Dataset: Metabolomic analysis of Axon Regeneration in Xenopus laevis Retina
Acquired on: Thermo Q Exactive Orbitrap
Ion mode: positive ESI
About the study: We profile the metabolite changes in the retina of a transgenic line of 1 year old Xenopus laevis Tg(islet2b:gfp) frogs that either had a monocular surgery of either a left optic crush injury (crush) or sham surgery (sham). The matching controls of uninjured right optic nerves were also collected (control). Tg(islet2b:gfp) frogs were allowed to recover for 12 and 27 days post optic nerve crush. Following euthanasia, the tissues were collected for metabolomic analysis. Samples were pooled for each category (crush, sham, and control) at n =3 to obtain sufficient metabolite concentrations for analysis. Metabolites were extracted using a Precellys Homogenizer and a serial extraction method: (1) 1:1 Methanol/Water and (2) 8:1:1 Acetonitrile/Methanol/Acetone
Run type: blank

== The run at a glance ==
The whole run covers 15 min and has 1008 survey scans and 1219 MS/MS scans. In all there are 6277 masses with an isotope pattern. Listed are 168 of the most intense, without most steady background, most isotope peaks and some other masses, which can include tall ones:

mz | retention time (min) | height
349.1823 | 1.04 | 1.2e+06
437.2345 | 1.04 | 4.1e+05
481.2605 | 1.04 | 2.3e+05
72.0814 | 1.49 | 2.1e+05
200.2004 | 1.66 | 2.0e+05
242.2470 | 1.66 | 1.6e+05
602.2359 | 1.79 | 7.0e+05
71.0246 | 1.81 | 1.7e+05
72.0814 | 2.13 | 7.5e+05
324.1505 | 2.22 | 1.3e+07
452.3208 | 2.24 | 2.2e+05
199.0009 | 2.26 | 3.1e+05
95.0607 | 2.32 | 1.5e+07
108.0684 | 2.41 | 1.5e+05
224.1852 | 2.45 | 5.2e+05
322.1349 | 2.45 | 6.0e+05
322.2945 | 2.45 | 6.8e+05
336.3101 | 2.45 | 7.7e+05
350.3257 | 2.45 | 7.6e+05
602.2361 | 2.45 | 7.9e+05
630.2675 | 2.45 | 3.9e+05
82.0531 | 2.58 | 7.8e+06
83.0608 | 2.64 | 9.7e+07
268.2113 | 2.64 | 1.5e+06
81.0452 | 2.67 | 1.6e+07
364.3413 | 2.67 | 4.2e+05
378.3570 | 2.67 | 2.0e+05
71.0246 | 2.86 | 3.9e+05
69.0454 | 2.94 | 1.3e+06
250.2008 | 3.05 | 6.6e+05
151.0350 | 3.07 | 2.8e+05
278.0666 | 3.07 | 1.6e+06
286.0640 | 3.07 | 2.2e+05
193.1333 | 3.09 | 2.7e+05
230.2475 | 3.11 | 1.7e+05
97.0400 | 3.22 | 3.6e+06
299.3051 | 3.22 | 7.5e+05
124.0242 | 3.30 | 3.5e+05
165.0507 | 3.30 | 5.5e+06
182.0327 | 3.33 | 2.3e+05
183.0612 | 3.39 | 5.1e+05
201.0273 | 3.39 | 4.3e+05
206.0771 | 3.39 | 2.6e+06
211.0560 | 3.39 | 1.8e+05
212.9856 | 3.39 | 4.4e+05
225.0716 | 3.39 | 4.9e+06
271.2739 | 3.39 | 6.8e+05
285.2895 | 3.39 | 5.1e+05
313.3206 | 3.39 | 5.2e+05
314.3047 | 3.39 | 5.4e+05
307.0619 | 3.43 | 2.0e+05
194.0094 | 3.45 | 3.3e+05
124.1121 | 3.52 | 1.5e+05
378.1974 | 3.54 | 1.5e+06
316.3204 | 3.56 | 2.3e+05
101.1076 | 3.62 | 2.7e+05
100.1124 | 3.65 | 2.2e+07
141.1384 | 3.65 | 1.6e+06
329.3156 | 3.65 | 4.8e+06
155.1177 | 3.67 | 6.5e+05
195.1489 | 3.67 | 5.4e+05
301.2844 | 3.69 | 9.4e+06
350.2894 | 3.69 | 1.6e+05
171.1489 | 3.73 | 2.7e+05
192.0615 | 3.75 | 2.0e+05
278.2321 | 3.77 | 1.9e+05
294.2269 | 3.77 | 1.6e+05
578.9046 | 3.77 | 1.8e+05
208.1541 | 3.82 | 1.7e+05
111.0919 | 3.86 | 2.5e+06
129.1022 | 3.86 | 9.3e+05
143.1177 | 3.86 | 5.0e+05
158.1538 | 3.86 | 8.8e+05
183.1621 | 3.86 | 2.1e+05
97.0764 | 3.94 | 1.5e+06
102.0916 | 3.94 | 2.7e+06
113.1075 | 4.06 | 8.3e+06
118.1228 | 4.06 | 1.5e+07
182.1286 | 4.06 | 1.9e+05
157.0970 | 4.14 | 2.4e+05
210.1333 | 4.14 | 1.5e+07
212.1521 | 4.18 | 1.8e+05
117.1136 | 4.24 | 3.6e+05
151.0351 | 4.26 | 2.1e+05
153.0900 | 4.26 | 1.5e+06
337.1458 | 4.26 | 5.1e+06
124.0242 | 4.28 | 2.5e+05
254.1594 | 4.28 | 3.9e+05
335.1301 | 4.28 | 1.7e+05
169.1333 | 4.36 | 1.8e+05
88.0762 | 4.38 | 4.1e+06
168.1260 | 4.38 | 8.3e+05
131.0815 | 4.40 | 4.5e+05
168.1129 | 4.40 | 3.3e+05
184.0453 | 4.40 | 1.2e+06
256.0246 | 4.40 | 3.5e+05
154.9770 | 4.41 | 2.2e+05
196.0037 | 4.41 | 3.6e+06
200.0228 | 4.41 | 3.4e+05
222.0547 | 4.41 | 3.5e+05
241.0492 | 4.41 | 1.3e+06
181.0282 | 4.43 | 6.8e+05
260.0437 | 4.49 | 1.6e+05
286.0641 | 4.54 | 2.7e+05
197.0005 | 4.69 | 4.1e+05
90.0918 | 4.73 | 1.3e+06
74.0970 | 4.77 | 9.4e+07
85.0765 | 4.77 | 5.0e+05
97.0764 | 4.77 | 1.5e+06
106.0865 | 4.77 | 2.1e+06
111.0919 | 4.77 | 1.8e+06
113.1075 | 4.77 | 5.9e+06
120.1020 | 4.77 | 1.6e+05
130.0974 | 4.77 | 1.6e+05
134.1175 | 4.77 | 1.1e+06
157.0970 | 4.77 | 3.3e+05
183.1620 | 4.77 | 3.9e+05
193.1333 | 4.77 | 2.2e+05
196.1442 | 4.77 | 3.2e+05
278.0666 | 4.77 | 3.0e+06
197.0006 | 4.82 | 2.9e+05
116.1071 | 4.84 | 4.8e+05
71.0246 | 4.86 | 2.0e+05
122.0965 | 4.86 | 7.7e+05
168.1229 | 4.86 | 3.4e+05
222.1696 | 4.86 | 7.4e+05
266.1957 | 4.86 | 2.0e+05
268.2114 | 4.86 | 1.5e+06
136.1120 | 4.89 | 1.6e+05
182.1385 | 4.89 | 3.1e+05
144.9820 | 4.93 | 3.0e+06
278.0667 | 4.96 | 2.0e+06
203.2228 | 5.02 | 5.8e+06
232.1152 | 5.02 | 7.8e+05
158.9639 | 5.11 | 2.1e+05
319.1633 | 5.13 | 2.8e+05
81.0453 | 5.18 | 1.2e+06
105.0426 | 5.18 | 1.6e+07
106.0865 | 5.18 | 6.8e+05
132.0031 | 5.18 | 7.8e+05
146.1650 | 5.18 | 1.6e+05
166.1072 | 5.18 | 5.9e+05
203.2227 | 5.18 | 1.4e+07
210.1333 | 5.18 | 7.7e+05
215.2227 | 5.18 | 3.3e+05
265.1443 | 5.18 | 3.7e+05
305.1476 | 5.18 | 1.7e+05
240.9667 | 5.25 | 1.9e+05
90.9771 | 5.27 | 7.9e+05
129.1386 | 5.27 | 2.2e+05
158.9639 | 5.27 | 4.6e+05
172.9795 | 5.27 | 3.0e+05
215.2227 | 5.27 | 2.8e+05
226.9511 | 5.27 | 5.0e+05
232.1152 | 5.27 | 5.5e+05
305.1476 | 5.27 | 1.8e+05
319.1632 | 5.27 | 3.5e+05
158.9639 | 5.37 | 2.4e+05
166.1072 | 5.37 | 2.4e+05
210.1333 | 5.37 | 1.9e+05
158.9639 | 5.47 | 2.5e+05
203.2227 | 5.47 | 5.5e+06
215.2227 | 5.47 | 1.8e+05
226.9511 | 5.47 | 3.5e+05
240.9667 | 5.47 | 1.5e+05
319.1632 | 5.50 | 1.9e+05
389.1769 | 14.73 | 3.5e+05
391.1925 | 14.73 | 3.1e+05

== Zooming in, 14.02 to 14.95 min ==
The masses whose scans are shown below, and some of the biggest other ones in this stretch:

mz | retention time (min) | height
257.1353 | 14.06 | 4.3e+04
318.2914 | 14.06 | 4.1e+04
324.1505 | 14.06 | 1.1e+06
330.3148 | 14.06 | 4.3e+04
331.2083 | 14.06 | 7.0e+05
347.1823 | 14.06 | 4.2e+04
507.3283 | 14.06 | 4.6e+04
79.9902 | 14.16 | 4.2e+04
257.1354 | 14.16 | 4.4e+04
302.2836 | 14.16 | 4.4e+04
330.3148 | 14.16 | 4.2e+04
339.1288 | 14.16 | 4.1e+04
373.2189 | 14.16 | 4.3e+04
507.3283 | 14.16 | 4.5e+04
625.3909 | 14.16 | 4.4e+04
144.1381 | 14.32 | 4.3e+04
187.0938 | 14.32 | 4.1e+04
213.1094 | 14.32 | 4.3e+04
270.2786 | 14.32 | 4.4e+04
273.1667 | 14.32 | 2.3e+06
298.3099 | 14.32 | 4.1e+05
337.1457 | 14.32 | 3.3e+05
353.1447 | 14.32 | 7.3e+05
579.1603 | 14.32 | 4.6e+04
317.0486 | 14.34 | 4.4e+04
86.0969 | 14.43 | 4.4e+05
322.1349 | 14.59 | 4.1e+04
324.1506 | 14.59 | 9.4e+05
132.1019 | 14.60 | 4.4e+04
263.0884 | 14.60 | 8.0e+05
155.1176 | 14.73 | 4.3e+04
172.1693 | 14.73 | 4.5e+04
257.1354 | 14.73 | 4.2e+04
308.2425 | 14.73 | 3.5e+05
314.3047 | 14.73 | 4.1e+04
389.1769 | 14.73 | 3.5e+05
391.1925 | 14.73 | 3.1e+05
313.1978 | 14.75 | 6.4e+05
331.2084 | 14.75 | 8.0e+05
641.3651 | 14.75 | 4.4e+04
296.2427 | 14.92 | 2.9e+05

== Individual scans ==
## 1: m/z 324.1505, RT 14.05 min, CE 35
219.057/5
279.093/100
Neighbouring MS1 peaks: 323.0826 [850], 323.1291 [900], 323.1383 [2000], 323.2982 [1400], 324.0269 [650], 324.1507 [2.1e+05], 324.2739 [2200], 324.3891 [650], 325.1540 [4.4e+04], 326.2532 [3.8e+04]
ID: Ion formula probably C20H23NOP+. Estimated probability 0.59.
Peak formulas, by exact mass:
m/z 279.093 C18H16OP+

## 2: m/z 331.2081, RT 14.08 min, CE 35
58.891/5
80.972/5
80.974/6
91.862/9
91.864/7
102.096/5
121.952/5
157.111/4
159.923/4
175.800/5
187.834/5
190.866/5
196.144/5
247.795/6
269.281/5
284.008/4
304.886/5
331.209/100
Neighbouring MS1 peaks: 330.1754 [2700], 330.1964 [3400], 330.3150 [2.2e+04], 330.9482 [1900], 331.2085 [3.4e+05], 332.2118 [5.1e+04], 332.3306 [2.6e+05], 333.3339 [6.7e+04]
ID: Ion formula probably C15H32NaO6+. Another ion of the same compound would help confirm this.

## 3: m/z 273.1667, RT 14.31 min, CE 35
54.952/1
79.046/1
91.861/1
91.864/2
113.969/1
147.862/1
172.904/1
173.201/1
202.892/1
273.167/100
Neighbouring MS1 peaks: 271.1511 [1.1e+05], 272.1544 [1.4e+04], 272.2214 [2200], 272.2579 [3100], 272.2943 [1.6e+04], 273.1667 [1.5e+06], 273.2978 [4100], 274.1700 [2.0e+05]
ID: Ion formula probably C12H26NaO5+. Another ion of the same compound would help confirm this.

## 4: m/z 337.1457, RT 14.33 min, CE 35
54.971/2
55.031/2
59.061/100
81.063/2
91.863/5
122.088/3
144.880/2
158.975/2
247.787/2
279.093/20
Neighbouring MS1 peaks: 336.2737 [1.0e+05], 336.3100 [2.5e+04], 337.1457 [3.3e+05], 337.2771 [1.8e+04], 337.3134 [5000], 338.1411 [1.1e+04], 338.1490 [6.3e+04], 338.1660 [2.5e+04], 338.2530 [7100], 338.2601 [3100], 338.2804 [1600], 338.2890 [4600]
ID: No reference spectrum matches. Candidate ion formulas, none certain: C21H22ClN2+ 0.14. Fragments with one fitting formula: 59.061 C2H7N2+.

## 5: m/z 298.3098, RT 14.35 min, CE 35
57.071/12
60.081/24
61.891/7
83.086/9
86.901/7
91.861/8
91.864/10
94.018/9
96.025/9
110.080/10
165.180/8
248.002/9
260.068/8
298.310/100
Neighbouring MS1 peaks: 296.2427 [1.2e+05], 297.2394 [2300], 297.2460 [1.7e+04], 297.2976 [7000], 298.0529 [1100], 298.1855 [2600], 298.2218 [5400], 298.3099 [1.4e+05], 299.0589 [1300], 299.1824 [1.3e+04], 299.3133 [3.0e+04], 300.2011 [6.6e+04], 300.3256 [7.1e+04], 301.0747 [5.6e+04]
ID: Ion formula C19H40NO+; adduct and structure open.

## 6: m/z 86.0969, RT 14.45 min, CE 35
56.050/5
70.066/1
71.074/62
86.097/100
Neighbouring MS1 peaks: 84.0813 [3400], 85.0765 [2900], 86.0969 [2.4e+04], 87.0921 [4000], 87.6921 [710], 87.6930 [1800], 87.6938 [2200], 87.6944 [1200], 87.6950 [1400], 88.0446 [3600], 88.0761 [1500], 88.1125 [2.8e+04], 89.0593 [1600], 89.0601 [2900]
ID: Ion formula probably C5H12N+. Estimated probability 0.84.
Peak formulas, by exact mass:
m/z 86.097 C5H12N+ (precursor)
m/z 56.050 C3H6N+
Chance of each structure:
0.17 n,n,n-trimethylethenaminium, C=C[N+](C)(C)C as [M]+
0.07 diethyl(methanidylidene)azanium, [CH-]=[N+](CC)CC as [M+H]+
0.03 N-ethenyl-N-methylethanamine, C=CN(C)CC as [M+H]+
0.73 none of these

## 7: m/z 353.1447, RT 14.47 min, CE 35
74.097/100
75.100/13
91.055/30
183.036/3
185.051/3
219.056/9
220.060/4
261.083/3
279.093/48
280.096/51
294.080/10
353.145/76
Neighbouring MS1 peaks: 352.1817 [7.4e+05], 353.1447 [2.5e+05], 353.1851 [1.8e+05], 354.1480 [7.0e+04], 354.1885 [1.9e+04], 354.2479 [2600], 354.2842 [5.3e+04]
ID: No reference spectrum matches. Formula: undetermined. Fragments with one fitting formula: 91.055 C7H7+, 74.097 C4H12N+.

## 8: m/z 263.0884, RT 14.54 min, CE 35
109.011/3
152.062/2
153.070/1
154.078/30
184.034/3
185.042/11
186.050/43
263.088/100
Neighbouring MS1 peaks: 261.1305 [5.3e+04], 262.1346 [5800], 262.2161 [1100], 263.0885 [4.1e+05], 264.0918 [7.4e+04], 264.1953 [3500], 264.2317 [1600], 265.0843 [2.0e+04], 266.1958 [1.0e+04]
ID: [M]+ of C18H15S; a weak lead is triphenylsulfonium, c1ccc([S+](c2ccccc2)c2ccccc2)cc1 or something close to it. Estimated probability 0.52.
Peak formulas, by exact mass:
m/z 263.088 C18H15S+ (precursor)
m/z 186.050 C12H10S+•
m/z 185.042 C12H9S+
m/z 154.078 C12H10+•
m/z 109.011 C6H5S+
Chance of each structure for C18H15S [M]+:
0.42 triphenylsulfonium, c1ccc([S+](c2ccccc2)c2ccccc2)cc1
0.58 none of these

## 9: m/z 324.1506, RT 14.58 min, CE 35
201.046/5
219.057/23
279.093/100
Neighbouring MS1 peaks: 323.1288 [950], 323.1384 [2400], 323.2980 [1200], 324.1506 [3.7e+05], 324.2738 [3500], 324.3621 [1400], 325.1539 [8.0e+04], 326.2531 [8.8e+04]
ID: Ion formula probably C20H23NOP+. Estimated probability 0.59.
Peak formulas, by exact mass:
m/z 279.093 C18H16OP+
m/z 201.046 C12H10OP+

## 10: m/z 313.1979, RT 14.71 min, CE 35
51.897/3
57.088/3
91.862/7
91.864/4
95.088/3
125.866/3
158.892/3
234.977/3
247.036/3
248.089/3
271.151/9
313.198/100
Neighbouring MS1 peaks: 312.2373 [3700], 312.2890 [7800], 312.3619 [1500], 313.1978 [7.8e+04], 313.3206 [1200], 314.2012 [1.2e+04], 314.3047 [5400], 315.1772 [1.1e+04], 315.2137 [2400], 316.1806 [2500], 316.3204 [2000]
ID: Ion formula probably C15H30NaO5+. Another ion of the same compound would help confirm this.

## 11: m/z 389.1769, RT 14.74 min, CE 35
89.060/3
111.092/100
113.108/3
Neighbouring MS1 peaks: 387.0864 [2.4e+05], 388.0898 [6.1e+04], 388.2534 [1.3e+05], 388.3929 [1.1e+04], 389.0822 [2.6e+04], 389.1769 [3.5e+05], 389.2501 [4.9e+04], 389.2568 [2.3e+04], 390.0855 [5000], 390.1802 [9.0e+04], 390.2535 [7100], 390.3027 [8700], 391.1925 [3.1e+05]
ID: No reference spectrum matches. Candidate ion formulas, none certain: C14H25N6O7+ 0.10. Fragments with one fitting formula: 111.092 C6H11N2+.

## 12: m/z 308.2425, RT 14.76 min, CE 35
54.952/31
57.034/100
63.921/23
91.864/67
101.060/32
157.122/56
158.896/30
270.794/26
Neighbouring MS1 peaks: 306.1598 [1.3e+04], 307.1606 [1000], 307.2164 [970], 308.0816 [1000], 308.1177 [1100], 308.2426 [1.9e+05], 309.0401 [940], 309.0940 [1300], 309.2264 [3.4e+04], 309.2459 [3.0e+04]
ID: Ion formula probably C15H34NO5+. Estimated probability 0.58.
Peak formulas, by exact mass:
m/z 157.122 C9H17O2+
m/z 101.060 C5H9O2+
m/z 57.034 C3H5O+

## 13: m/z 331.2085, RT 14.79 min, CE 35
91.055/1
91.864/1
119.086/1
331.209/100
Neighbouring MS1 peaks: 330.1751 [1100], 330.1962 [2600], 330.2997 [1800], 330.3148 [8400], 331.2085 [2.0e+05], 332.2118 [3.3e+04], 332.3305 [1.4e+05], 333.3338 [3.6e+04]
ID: [M+Na]+ of C15H32O6; best candidate, uncertain: PPG (5), CC(O)COC(C)COC(C)COC(C)COC(C)CO. Estimated probability 0.66. Likely class: Organooxygen compounds. Another ion of the same compound would help confirm this.
Peak formulas, by exact mass:
m/z 331.209 C15H32NaO6+ (precursor)
m/z 119.086 C9H11+
m/z 91.055 C7H7+

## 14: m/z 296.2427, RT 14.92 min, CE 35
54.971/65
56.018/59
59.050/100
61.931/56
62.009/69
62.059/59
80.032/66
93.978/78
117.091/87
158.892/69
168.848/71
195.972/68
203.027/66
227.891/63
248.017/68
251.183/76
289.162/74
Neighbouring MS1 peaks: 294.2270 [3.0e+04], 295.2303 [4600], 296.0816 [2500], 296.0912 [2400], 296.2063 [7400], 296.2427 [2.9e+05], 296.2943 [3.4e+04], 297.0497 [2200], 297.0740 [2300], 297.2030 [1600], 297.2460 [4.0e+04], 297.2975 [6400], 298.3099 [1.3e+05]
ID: Ion formula probably C14H34NO5+. A better scan would help confirm this. Some main peaks are unassigned, so the spectrum may be mixed.

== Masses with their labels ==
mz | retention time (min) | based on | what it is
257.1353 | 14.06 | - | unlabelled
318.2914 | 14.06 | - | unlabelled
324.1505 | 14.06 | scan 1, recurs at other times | tentatively C20H23NOP+ (perhaps background, or a peak's tail)
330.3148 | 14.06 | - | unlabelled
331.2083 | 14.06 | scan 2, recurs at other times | tentatively C15H32NaO6+ (perhaps background, or a peak's tail)
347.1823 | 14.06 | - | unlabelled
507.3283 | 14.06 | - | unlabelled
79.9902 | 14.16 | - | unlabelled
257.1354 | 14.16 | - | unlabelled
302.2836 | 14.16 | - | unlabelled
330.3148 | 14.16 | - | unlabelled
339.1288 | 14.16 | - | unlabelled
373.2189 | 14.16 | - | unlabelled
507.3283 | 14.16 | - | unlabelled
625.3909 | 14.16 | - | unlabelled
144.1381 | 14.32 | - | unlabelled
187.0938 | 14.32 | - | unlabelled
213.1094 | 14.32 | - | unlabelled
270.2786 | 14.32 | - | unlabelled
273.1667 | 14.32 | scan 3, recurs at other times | tentatively C12H26NaO5+ (perhaps background, or a peak's tail)
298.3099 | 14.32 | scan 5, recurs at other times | probably C19H40NO+ (perhaps background, or a peak's tail)
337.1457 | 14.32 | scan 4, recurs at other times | unlabelled (perhaps background, or a peak's tail)
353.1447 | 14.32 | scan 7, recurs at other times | unlabelled (perhaps background, or a peak's tail)
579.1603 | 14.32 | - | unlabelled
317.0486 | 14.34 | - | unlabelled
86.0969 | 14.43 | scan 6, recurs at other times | tentatively C5H12N+ (perhaps background, or a peak's tail)
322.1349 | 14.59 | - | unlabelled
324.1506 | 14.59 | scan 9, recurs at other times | tentatively C20H23NOP+ (perhaps background, or a peak's tail)
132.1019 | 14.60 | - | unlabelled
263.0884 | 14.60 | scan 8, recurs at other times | tentatively triphenylsulfonium or an isomer, C18H15S [M]+ (perhaps background, or a peak's tail)
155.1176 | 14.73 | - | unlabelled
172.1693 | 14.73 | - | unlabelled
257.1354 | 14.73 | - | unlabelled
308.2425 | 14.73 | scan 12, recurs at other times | tentatively C15H34NO5+ (perhaps background, or a peak's tail)
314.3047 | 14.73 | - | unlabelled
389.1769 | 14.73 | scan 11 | unlabelled
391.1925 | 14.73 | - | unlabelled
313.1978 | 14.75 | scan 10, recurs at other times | tentatively C15H30NaO5+ (perhaps background, or a peak's tail)
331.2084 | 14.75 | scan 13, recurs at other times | tentatively PPG (5), C15H32O6 [M+Na]+, usually a lab contaminant (perhaps background, or a peak's tail)
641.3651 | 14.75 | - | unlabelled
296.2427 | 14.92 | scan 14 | tentatively C14H34NO5+ (the spectrum may be mixed)